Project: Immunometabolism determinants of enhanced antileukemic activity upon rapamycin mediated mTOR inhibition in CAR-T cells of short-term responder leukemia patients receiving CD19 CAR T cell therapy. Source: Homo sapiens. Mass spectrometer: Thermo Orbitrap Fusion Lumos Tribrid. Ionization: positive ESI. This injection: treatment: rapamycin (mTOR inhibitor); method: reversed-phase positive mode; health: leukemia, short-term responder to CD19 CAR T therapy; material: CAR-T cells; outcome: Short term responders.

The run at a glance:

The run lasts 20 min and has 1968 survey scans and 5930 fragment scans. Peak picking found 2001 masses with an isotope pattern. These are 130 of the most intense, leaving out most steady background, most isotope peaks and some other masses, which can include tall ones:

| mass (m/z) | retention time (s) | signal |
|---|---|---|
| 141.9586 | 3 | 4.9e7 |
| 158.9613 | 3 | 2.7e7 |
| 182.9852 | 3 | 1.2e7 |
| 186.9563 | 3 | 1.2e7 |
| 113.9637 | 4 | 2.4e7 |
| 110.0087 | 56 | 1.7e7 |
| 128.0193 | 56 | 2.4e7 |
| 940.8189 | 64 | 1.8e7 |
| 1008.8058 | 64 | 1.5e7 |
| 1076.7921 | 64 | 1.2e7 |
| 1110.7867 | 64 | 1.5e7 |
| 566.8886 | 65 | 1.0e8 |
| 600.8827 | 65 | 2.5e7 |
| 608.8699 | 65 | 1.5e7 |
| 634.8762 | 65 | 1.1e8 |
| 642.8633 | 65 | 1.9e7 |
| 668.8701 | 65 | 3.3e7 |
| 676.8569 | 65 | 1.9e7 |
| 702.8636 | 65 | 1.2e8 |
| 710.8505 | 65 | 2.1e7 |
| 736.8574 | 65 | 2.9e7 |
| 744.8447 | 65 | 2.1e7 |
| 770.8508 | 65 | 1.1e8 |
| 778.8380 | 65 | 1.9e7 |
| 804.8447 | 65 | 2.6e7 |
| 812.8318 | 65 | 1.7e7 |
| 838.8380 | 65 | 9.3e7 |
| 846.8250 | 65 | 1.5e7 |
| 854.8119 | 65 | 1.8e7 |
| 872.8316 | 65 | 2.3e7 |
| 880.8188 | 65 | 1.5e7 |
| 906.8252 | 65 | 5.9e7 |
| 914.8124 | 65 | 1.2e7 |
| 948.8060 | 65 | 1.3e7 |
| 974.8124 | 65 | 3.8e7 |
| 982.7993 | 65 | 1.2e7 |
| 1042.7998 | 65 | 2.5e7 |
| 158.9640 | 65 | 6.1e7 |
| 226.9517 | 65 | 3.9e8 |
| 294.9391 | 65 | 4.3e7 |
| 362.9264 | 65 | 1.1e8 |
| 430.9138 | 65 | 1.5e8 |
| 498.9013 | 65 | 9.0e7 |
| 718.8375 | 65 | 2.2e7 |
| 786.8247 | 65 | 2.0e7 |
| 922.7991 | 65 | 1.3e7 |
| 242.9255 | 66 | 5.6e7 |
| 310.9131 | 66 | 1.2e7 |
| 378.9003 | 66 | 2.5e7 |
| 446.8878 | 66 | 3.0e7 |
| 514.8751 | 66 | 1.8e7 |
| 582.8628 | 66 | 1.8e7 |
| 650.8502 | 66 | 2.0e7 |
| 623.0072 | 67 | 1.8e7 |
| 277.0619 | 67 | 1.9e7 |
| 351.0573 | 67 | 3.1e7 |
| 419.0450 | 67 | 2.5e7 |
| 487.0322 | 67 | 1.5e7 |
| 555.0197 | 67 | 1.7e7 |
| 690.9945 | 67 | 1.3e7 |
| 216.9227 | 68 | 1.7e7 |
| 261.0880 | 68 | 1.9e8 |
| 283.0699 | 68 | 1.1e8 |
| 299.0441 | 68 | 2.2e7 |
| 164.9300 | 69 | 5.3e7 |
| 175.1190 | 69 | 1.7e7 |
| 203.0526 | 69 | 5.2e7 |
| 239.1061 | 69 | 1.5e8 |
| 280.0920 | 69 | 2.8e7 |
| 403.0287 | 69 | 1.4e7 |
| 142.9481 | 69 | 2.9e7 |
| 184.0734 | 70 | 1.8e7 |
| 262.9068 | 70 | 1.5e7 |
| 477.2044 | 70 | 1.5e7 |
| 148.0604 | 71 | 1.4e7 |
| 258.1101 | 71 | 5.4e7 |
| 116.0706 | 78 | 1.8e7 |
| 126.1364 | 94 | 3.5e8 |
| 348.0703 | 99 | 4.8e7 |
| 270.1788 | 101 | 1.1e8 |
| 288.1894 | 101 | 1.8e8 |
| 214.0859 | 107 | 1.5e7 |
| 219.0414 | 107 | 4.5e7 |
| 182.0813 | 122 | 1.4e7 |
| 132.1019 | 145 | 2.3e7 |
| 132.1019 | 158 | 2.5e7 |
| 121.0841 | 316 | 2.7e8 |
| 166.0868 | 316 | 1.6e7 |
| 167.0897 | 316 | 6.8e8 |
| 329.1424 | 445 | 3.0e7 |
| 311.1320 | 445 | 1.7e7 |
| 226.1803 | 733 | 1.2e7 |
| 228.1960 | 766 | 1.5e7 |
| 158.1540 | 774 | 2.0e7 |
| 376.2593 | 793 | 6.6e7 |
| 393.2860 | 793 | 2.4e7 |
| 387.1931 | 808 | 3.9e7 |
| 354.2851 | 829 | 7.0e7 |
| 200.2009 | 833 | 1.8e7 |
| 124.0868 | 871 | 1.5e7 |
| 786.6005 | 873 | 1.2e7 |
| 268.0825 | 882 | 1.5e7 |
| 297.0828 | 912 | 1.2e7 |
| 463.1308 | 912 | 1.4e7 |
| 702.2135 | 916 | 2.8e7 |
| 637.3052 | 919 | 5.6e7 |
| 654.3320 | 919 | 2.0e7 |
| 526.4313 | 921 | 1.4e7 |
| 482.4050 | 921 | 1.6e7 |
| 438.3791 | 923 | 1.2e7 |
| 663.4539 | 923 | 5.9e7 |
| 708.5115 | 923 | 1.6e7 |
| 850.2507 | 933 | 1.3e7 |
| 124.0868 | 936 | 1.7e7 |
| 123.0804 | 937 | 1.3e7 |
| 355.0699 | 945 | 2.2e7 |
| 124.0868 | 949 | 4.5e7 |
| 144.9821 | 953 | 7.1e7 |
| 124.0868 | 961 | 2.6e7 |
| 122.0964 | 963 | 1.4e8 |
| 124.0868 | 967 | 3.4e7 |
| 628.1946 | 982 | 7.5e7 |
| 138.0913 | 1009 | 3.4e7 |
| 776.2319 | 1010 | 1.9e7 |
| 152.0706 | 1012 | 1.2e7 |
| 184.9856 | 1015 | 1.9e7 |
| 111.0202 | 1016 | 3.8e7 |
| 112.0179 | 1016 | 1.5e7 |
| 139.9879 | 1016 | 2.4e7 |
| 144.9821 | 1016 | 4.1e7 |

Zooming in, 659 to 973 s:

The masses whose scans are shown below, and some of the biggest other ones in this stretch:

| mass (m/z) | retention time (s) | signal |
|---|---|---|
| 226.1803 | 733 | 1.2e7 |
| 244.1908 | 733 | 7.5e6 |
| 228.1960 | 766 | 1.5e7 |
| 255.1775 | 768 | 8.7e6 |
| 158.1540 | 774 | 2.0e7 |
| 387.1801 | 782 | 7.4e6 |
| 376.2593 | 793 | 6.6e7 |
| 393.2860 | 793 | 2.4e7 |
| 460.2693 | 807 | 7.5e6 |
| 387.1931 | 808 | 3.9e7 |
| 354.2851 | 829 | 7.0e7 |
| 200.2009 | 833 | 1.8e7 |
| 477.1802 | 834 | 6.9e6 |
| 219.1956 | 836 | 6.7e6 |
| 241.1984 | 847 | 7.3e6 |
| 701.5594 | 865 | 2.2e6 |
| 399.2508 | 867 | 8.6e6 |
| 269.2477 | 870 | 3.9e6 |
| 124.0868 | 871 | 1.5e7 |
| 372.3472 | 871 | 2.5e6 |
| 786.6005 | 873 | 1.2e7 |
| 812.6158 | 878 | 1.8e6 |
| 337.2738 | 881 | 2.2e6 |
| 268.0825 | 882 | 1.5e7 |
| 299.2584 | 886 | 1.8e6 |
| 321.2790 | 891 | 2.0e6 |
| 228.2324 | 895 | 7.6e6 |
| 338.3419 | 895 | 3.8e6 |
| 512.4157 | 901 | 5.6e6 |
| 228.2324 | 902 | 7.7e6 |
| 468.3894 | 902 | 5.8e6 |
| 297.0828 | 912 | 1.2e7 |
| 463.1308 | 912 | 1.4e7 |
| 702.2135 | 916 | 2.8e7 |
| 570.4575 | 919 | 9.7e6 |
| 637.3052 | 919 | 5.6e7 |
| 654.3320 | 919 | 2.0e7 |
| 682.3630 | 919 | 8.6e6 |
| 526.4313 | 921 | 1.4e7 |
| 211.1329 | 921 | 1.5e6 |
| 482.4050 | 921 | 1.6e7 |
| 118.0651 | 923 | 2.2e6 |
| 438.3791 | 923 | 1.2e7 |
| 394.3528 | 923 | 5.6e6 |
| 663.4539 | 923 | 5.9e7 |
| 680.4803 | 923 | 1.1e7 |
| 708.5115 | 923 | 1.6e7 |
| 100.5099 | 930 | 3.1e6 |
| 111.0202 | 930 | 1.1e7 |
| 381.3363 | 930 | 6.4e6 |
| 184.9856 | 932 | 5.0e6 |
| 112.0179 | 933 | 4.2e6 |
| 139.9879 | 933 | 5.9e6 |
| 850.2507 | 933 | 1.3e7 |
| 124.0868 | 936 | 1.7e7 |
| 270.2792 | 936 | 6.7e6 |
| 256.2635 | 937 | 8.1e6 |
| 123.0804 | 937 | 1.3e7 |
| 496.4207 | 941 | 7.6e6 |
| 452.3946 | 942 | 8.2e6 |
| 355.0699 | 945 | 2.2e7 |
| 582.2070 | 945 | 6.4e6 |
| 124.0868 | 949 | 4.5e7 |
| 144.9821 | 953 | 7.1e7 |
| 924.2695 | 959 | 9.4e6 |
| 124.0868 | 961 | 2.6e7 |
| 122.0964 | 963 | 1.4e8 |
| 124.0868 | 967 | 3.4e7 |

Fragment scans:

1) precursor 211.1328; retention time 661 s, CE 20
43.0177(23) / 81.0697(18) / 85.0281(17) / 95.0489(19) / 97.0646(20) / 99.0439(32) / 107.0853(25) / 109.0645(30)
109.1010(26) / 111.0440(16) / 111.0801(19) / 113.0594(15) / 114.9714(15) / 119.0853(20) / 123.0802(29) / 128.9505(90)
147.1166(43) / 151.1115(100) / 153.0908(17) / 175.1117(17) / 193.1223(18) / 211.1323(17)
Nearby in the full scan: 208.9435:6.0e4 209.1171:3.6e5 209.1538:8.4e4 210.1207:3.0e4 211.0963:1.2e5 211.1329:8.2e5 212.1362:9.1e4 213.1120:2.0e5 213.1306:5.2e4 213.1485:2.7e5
Likely formula C12H18O3 ([M+H]+, ion C12H19O3+).
Candidates for C12H18O3 [M+H]+, with the chance of each: Jasmonic acid, CCC=CCC1C(=O)CCC1CC(=O)O (15%); CC(=O)C=CC1C2(C)CC(O)CC1(C)O2 (3%); something else (82%)
Assigned peaks: 211.1323 C12H19O3+ precursor; 193.1223 C12H17O2+; 175.1117 C12H15O+; 153.0908 C9H13O2+; 151.1115 C10H15O+; 147.1166 C11H15+; 123.0802 C8H11O+; 119.0853 C9H11+; 113.0594 C6H9O2+; 111.0801 C7H11O+; 111.0440 C6H7O2+; 109.1010 C8H13+; 109.0645 C7H9O+; 107.0853 C8H11+; 99.0439 C5H7O2+; 97.0646 C6H9O+; 95.0489 C6H7O+; 85.0281 C4H5O2+; 81.0697 C6H9+; 43.0177 C2H3O+

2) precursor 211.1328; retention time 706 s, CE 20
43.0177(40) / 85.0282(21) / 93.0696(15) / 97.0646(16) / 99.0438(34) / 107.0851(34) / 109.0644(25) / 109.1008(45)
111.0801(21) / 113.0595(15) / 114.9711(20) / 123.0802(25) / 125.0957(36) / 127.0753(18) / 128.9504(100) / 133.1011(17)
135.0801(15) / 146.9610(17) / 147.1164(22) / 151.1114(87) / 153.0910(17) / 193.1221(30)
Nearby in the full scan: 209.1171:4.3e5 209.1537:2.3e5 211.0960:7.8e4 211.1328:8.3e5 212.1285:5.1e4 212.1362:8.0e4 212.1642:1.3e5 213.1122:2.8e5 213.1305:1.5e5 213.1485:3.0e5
The ion is C12H19O3+.
Assigned peaks: 193.1221 C12H17O2+; 153.0910 C9H13O2+; 151.1114 C10H15O+; 147.1164 C11H15+; 135.0801 C9H11O+; 133.1011 C10H13+; 127.0753 C7H11O2+; 125.0957 C8H13O+; 123.0802 C8H11O+; 113.0595 C6H9O2+; 111.0801 C7H11O+; 109.1008 C8H13+; 109.0644 C7H9O+; 107.0851 C8H11+; 99.0438 C5H7O2+; 97.0646 C6H9O+; 93.0696 C7H9+; 85.0282 C4H5O2+; 43.0177 C2H3O+

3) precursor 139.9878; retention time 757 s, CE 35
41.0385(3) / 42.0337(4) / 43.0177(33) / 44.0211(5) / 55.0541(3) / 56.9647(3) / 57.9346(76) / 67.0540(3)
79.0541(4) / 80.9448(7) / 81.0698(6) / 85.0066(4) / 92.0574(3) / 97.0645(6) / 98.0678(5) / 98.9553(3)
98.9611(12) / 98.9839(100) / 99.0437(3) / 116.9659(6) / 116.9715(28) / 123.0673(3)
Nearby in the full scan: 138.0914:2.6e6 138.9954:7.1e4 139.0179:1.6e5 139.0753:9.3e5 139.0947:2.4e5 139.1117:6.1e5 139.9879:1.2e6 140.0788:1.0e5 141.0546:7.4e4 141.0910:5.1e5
Likely inorganic or metal-containing ion. This scan alone may not settle the call.

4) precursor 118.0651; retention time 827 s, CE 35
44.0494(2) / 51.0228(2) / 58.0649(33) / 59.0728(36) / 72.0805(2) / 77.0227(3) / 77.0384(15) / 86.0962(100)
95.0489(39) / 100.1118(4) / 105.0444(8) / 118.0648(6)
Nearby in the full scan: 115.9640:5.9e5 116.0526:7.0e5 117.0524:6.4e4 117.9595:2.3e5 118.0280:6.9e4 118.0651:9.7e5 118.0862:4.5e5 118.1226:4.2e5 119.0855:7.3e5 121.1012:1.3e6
The ion is C8H8N+. Much of the strong signal is not assigned to this ion. The spectrum may be mixed.

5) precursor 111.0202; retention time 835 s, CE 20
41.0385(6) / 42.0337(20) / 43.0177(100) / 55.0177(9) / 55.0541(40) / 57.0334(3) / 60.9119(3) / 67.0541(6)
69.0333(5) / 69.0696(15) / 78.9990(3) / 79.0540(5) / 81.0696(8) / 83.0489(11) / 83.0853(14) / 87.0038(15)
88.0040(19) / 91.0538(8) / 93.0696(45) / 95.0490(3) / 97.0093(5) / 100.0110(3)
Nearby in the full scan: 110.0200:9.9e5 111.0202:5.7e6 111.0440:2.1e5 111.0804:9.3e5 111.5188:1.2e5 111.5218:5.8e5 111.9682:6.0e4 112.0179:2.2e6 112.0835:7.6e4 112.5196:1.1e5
Fragments with one fitting formula: 55.0177 C3H3O+, 43.0177 C2H3O+.

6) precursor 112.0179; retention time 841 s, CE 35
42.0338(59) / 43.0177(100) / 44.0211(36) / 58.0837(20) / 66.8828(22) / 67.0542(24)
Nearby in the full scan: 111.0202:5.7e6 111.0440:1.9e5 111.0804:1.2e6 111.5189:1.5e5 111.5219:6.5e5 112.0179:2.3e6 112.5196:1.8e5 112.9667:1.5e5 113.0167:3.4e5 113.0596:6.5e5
Unknown.

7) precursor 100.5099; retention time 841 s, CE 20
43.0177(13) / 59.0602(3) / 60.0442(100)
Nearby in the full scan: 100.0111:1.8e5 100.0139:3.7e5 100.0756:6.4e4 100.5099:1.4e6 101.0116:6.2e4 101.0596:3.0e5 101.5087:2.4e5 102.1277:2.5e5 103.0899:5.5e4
Unassigned.

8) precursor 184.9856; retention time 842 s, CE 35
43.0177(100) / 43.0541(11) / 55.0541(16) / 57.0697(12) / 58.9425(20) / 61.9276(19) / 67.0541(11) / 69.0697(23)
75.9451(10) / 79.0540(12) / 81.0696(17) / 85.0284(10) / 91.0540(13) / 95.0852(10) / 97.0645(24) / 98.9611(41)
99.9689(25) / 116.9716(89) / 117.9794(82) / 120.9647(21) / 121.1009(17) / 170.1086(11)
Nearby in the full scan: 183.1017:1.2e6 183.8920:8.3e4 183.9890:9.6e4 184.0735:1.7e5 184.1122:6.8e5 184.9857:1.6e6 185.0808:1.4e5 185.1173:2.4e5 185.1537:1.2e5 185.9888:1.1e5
Likely inorganic or metal-containing ion.

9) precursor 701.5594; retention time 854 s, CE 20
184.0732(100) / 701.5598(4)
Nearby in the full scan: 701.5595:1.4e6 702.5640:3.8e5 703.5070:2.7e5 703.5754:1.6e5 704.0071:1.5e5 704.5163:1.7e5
Likely formula C39H77N2O6P ([M+H]+, ion C39H78N2O6P+). Class: Sphingolipids. This scan alone may not settle the call.
Assigned peaks: 701.5598 C39H78N2O6P+ precursor; 184.0732 C5H15NO4P+

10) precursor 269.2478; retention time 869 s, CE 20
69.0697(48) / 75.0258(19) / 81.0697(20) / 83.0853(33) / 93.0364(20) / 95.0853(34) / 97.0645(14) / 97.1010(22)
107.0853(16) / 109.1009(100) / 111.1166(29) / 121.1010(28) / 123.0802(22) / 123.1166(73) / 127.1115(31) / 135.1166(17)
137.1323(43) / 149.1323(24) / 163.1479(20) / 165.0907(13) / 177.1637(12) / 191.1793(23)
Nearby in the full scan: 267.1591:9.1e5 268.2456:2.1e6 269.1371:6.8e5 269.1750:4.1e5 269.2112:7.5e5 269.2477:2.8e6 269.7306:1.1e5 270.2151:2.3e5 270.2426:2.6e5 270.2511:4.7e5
Likely formula C17H32O2 ([M+H]+, ion C17H33O2+).
Candidates for C17H32O2 [M+H]+, with the chance of each: CC(O)CC1C(C)(O)CCC2C(C)(C)CCCC21C (16%); something else (84%)
Assigned peaks: 191.1793 C14H23+; 137.1323 C10H17+; 135.1166 C10H15+; 127.1115 C8H15O+; 123.1166 C9H15+; 123.0802 C8H11O+; 121.1010 C9H13+; 111.1166 C8H15+; 109.1009 C8H13+; 107.0853 C8H11+; 97.1010 C7H13+; 97.0645 C6H9O+; 95.0853 C7H11+; 83.0853 C6H11+; 81.0697 C6H9+; 69.0697 C5H9+

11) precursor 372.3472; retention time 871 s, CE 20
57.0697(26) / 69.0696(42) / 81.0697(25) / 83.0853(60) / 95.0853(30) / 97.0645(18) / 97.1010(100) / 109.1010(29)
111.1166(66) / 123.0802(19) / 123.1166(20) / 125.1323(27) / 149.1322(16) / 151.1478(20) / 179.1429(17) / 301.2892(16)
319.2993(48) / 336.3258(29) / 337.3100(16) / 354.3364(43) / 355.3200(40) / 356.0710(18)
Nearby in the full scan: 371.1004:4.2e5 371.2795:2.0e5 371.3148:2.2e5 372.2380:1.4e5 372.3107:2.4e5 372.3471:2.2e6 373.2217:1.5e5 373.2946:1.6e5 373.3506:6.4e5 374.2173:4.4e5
The ion is C22H46NO3+.
Assigned peaks: 355.3200 C22H43O3+; 354.3364 C22H44NO2+; 337.3100 C22H41O2+; 336.3258 C22H42NO+; 319.2993 C22H39O+; 301.2892 C22H37+; 179.1429 C12H19O+; 151.1478 C11H19+; 149.1322 C11H17+; 125.1323 C9H17+; 123.1166 C9H15+; 123.0802 C8H11O+; 111.1166 C8H15+; 109.1010 C8H13+; 97.1010 C7H13+; 97.0645 C6H9O+; 95.0853 C7H11+; 83.0853 C6H11+; 81.0697 C6H9+; 69.0696 C5H9+; 57.0697 C4H9+

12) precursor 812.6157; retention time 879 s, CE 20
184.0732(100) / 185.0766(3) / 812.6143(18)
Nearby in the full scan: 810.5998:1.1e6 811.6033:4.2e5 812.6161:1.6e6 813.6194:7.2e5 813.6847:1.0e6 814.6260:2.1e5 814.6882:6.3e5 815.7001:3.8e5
Likely formula C46H86NO8P ([M+H]+, ion C46H87NO8P+). Class: Glycerophospholipids.
Assigned peaks: 812.6143 C46H87NO8P+ precursor; 184.0732 C5H15NO4P+

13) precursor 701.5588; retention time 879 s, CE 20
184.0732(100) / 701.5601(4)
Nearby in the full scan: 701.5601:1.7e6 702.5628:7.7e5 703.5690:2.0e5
Lipid SM 34:2;O2 (C39H77N2O6P, [M+H]+); chains and positions are not fixed.
Assigned peaks: 701.5601 C39H78N2O6P+ precursor; 184.0732 C5H15NO4P+

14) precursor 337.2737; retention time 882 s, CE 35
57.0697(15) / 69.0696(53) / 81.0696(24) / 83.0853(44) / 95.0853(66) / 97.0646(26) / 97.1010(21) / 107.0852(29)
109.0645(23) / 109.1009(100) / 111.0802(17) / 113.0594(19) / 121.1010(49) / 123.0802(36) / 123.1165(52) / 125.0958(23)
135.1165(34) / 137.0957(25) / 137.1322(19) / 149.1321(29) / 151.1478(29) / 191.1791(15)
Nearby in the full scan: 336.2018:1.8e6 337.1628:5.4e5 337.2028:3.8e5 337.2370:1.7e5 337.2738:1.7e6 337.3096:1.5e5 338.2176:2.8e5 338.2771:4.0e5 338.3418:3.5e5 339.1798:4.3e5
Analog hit: FA 18:2;O | [M+H-H2O]+ | delta +58.0419 | +C3H6O. That gives C21H37O3+. The scaffold is a hypothesis.
Assigned peaks: 149.1321 C11H17+; 137.1322 C10H17+; 137.0957 C9H13O+; 135.1165 C10H15+; 125.0958 C8H13O+; 123.1165 C9H15+; 121.1010 C9H13+; 113.0594 C6H9O2+; 111.0802 C7H11O+; 109.1009 C8H13+; 107.0852 C8H11+; 97.1010 C7H13+; 97.0646 C6H9O+; 95.0853 C7H11+; 83.0853 C6H11+; 81.0696 C6H9+; 69.0696 C5H9+; 57.0697 C4H9+

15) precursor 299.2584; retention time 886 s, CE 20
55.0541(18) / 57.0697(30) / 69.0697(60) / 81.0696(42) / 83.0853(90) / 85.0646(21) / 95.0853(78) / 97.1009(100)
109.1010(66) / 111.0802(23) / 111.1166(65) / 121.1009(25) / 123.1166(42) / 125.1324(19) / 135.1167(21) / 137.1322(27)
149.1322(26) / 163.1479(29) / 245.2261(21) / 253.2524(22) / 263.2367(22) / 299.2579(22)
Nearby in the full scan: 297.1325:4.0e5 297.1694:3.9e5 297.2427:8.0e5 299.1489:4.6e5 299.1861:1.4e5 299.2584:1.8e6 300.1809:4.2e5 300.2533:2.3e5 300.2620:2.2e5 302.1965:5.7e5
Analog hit: FA 18:2 | [M+H]+ | delta +18.0106 | +H2O. That gives C18H35O3+. Reads as water added: a hydrated form, or a less dehydrated ion of the same compound. Treat the relationship as a lead only.
Assigned peaks: 299.2579 C18H35O3+ precursor; 263.2367 C18H31O+; 245.2261 C18H29+; 163.1479 C12H19+; 149.1322 C11H17+; 137.1322 C10H17+; 135.1167 C10H15+; 125.1324 C9H17+; 123.1166 C9H15+; 121.1009 C9H13+; 111.1166 C8H15+; 111.0802 C7H11O+; 109.1010 C8H13+; 97.1009 C7H13+; 95.0853 C7H11+; 85.0646 C5H9O+; 83.0853 C6H11+; 81.0696 C6H9+; 69.0697 C5H9+; 57.0697 C4H9+

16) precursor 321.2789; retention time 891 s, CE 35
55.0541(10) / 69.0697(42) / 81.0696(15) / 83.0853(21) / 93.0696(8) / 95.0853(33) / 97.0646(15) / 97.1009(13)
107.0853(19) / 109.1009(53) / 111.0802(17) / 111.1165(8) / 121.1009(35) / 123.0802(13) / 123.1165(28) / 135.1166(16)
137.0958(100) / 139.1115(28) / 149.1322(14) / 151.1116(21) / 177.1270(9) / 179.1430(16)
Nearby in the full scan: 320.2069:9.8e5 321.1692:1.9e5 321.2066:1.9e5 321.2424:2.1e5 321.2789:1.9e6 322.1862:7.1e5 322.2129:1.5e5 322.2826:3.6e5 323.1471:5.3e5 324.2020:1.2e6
The ion is C21H37O2+.
Assigned peaks: 179.1430 C12H19O+; 177.1270 C12H17O+; 151.1116 C10H15O+; 149.1322 C11H17+; 139.1115 C9H15O+; 137.0958 C9H13O+; 135.1166 C10H15+; 123.1165 C9H15+; 123.0802 C8H11O+; 121.1009 C9H13+; 111.1165 C8H15+; 111.0802 C7H11O+; 109.1009 C8H13+; 107.0853 C8H11+; 97.1009 C7H13+; 97.0646 C6H9O+; 95.0853 C7H11+; 93.0696 C7H9+; 83.0853 C6H11+; 81.0696 C6H9+; 69.0697 C5H9+; 55.0541 C4H7+

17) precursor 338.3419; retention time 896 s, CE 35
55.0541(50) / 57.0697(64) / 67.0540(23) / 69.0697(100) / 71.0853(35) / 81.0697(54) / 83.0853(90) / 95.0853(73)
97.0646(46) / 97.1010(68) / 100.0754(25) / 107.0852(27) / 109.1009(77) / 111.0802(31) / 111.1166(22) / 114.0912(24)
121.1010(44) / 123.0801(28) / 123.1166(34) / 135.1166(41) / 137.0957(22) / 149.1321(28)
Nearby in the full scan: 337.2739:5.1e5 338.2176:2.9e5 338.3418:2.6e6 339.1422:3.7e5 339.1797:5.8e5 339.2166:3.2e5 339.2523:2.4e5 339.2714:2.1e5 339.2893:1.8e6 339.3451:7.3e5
Likely formula C22H43NO ([M+H]+, ion C22H44NO+).
Assigned peaks: 149.1321 C11H17+; 137.0957 C9H13O+; 135.1166 C10H15+; 123.1166 C9H15+; 123.0801 C8H11O+; 121.1010 C9H13+; 114.0912 C6H12NO+; 111.1166 C8H15+; 111.0802 C7H11O+; 109.1009 C8H13+; 107.0852 C8H11+; 100.0754 C5H10NO+; 97.1010 C7H13+; 97.0646 C6H9O+; 95.0853 C7H11+; 83.0853 C6H11+; 81.0697 C6H9+; 71.0853 C5H11+; 69.0697 C5H9+; 67.0540 C5H7+; 57.0697 C4H9+; 55.0541 C4H7+

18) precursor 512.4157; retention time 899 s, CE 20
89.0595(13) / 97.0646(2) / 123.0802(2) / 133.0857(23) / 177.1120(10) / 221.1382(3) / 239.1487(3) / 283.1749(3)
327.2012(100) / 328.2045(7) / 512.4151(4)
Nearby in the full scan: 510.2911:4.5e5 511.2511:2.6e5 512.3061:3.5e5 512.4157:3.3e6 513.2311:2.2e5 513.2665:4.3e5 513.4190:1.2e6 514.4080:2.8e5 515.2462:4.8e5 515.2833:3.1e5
Likely formula C26H54O8 ([M+NH4]+, ion C26H58NO8+). Class: Organooxygen compounds.
Candidates for C26H54O8 [M+NH4]+, with the chance of each: Dodecylheptaglycol, CCCCCCCCCCCCOCCOCCOCCOCCOCCOCCOCCO (18%); CCCCCCCCCCC(C)OCCOCCOCCOCCOCCOCCOCCO (in silico) (7%); CCCCCCCC(CCCC)OCCOCCOCCOCCOCCOCCOCCO (6%); something else (69%)
Assigned peaks: 512.4151 C26H58NO8+ precursor; 327.2012 C14H31O8+; 177.1120 C8H17O4+; 133.0857 C6H13O3+; 89.0595 C4H9O2+

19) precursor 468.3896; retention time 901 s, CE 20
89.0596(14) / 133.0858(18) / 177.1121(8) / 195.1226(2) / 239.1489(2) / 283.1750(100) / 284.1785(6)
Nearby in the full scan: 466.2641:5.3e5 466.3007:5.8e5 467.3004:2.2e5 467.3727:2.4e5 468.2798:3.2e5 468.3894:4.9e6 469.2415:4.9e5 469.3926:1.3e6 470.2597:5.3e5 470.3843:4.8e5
Likely formula C24H50O7 ([M+NH4]+, ion C24H54NO7+). Class: Organooxygen compounds.
Candidates for C24H50O7 [M+NH4]+, with the chance of each: Hexaethylene glycol monododecyl ether, CCCCCCCCCCCCOCCOCCOCCOCCOCCOCCO (45%); CCCCCCCCCCC(C)OCCOCCOCCOCCOCCOCCO (in silico) (4%); CCCCCCCC(CCCC)OCCOCCOCCOCCOCCOCCO (3%); something else (48%)
Assigned peaks: 283.1750 C12H27O7+

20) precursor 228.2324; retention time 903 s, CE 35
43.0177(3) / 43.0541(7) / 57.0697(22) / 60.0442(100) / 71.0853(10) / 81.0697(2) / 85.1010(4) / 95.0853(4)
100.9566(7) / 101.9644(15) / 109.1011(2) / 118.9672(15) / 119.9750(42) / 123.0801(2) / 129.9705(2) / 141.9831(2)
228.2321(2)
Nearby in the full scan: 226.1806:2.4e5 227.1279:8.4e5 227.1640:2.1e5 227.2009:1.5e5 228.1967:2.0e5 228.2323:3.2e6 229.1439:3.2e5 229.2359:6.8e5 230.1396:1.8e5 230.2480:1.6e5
Likely formula C14H29NO ([M+H]+, ion C14H30NO+).
Candidates for C14H29NO [M+H]+, with the chance of each: N-dodecylacetamide, CCCCCCCCCCCCNC(C)=O (41%); something else (59%)
Assigned peaks: 228.2321 C14H30NO+ precursor; 95.0853 C7H11+; 71.0853 C5H11+; 60.0442 C2H6NO+; 57.0697 C4H9+; 43.0541 C3H7+

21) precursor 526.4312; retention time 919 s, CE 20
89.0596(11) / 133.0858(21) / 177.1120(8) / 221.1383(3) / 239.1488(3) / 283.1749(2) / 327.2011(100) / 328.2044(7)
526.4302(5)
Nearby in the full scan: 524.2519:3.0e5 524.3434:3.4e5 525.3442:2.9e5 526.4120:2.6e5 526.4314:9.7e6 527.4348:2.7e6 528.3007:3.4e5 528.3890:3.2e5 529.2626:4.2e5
Likely formula C27H56O8 ([M+NH4]+, ion C27H60NO8+). Class: Organooxygen compounds.
Assigned peaks: 526.4302 C27H60NO8+ precursor; 327.2011 C14H31O8+

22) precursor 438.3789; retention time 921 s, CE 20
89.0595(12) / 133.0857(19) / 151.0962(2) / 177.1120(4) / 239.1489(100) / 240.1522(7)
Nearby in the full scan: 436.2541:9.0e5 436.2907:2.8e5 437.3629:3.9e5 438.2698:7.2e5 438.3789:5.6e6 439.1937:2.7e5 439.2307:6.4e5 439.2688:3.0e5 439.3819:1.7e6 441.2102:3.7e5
Likely formula C23H48O6 ([M+NH4]+, ion C23H52NO6+). Class: Organooxygen compounds.
Candidates for C23H48O6 [M+NH4]+, with the chance of each: 2-[2-[2-[2-(2-tridecoxyethoxy)ethoxy]ethoxy]ethoxy]ethanol, CCCCCCCCCCCCCOCCOCCOCCOCCOCCO (16%); CCCCCCCCCCCC(C)OCCOCCOCCOCCOCCO (in silico) (12%); something else (72%)
Assigned peaks: 239.1489 C10H23O6+

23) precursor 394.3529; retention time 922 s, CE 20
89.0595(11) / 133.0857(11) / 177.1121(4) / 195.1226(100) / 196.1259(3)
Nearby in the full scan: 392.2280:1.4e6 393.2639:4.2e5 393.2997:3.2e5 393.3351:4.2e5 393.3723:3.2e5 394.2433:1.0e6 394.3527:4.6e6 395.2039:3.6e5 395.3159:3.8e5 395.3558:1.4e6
Likely formula C21H44O5 ([M+NH4]+, ion C21H48NO5+). Class: Organooxygen compounds.
Candidates for C21H44O5 [M+NH4]+, with the chance of each: 2-[2-[2-(2-tridecoxyethoxy)ethoxy]ethoxy]ethanol, CCCCCCCCCCCCCOCCOCCOCCOCCO (43%); 2-[2-[2-(2-tridecan-7-yloxyethoxy)ethoxy]ethoxy]ethanol, CCCCCCC(CCCCCC)OCCOCCOCCOCCO (3%); CCCCCCCCCCCC(C)OCCOCCOCCOCCO (in silico) (3%); something else (51%)
Assigned peaks: 195.1226 C8H19O5+

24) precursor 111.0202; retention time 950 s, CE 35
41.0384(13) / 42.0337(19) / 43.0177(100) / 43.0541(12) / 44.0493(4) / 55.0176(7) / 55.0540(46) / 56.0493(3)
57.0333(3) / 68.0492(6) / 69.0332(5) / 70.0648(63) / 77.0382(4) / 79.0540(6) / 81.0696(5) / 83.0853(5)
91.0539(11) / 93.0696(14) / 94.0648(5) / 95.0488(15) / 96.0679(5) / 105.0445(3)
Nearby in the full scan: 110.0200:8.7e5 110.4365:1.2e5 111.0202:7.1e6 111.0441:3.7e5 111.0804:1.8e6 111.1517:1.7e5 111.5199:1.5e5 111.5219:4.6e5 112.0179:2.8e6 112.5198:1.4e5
Fragments with one fitting formula: 55.0176 C3H3O+, 43.0541 C3H7+, 43.0177 C2H3O+.

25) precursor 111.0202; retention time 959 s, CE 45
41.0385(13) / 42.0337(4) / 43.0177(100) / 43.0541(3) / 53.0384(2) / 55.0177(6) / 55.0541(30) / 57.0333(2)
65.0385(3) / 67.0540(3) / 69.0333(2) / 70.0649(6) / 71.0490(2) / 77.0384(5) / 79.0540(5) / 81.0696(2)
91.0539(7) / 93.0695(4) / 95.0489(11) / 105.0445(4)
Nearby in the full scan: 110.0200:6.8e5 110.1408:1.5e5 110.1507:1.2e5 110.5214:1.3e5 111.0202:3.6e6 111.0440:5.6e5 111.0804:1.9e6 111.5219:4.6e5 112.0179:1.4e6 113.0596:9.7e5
Fragments with one fitting formula: 55.0177 C3H3O+, 43.0177 C2H3O+.

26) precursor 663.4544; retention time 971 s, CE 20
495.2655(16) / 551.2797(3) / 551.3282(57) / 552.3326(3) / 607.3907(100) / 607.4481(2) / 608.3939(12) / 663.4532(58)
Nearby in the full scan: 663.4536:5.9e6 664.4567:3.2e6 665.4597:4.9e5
Likely Tris(2,4-di-tert-butylphenyl)phosphate, CC(C)(C)c1ccc(OP(=O)(Oc2ccc(C(C)(C)C)cc2C(C)(C)C)Oc2ccc(C(C)(C)C)cc2C(C)(C)C)c(C(C)(C)C)c1 (C42H63O4P, [M+H]+). Class: Organic phosphoric acids and derivatives.
Candidates for C42H63O4P [M+H]+, with the chance of each: Tris(2,4-di-tert-butylphenyl)phosphate, CC(C)(C)c1ccc(OP(=O)(Oc2ccc(C(C)(C)C)cc2C(C)(C)C)Oc2ccc(C(C)(C)C)cc2C(C)(C)C)c(C(C)(C)C)c1 (77%); something else (23%)
Assigned peaks: 663.4532 C42H64O4P+ precursor; 607.3907 C38H56O4P+; 551.3282 C34H48O4P+; 495.2655 C30H40O4P+

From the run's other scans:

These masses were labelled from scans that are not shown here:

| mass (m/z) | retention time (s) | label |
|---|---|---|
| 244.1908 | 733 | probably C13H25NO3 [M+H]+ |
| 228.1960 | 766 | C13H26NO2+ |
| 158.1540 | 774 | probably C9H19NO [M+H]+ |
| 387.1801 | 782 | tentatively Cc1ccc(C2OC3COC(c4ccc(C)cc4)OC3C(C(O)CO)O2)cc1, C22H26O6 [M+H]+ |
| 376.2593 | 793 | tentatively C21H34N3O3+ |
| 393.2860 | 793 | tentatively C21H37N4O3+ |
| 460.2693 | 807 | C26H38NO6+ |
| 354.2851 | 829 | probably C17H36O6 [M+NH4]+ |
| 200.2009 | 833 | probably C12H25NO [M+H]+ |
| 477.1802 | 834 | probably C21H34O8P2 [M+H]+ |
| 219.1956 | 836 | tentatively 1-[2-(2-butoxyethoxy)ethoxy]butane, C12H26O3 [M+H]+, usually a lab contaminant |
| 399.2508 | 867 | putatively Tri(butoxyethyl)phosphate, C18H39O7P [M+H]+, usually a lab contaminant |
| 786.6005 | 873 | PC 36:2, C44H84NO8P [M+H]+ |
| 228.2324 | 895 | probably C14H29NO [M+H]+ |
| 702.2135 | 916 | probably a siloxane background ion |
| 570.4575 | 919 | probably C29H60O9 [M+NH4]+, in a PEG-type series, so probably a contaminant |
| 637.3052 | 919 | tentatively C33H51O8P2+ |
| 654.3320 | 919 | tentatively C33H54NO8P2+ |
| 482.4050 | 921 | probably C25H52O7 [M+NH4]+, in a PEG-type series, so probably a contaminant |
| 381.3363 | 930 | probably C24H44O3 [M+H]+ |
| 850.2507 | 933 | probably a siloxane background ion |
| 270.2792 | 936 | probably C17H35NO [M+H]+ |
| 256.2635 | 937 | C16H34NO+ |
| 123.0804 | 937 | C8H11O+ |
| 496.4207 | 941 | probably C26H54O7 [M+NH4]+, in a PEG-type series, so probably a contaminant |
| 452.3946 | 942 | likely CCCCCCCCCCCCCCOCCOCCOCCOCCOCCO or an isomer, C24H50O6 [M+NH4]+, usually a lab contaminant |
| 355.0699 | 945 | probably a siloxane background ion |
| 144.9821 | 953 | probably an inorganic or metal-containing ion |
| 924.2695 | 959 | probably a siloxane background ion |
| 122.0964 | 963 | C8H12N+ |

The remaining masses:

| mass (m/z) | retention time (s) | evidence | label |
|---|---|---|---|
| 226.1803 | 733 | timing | probably [M+H-H2O]+ of the molecule that gives 244.1908 (C13H25NO3) |
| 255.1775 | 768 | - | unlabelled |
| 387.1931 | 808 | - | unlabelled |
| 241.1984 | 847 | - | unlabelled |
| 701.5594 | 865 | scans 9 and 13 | SM 34:2;O2, C39H77N2O6P [M+H]+ |
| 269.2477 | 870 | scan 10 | probably C17H32O2 [M+H]+ |
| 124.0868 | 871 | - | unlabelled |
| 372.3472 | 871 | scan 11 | C22H46NO3+ |
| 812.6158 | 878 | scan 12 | probably C46H86NO8P [M+H]+ |
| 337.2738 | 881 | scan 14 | C21H37O3+ |
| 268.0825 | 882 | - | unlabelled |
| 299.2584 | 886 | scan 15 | C18H35O3+ |
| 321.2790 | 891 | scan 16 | C21H37O2+ |
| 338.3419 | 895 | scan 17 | probably C22H43NO [M+H]+ |
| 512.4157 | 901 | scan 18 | probably C26H54O8 [M+NH4]+, in a PEG-type series, so probably a contaminant |
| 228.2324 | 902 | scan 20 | probably C14H29NO [M+H]+ |
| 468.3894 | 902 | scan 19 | probably C24H50O7 [M+NH4]+, in a PEG-type series, so probably a contaminant |
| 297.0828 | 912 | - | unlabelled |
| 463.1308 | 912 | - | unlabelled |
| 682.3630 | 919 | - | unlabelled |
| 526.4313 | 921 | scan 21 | probably C27H56O8 [M+NH4]+, in a PEG-type series, so probably a contaminant |
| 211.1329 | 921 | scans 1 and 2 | probably C12H18O3 [M+H]+ |
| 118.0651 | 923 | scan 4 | probably C8H8N+ (the spectrum may be mixed) |
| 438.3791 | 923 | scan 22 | probably C23H48O6 [M+NH4]+, in a PEG-type series, so probably a contaminant |
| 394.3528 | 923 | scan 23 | probably C21H44O5 [M+NH4]+, in a PEG-type series, so probably a contaminant |
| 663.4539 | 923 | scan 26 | likely Tris(2,4-di-tert-butylphenyl)phosphate, C42H63O4P [M+H]+, usually a lab contaminant |
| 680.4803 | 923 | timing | probably [M+NH4]+ of the molecule that gives 663.4539 (likely Tris(2,4-di-tert-butylphenyl)phosphate), usually a lab contaminant |
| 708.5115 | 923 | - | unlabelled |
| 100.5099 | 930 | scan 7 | unlabelled |
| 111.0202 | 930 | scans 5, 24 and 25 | unlabelled |
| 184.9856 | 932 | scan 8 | probably an inorganic or metal-containing ion |
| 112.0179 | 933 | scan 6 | unlabelled |
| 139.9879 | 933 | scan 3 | probably an inorganic or metal-containing ion |
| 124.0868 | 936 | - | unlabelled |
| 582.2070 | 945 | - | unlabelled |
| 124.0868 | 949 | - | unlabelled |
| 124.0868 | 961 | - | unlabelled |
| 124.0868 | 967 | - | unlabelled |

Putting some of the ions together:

- At 733 s, 2 masses probably come from one molecule, C13H25NO3: 244.1908 [M+H]+ and 226.1803 [M+H-H2O]+.
- At 923 s, 2 masses probably come from one molecule, likely Tris(2,4-di-tert-butylphenyl)phosphate (C42H63O4P), usually a lab contaminant: 663.4539 [M+H]+ and 680.4803 [M+NH4]+.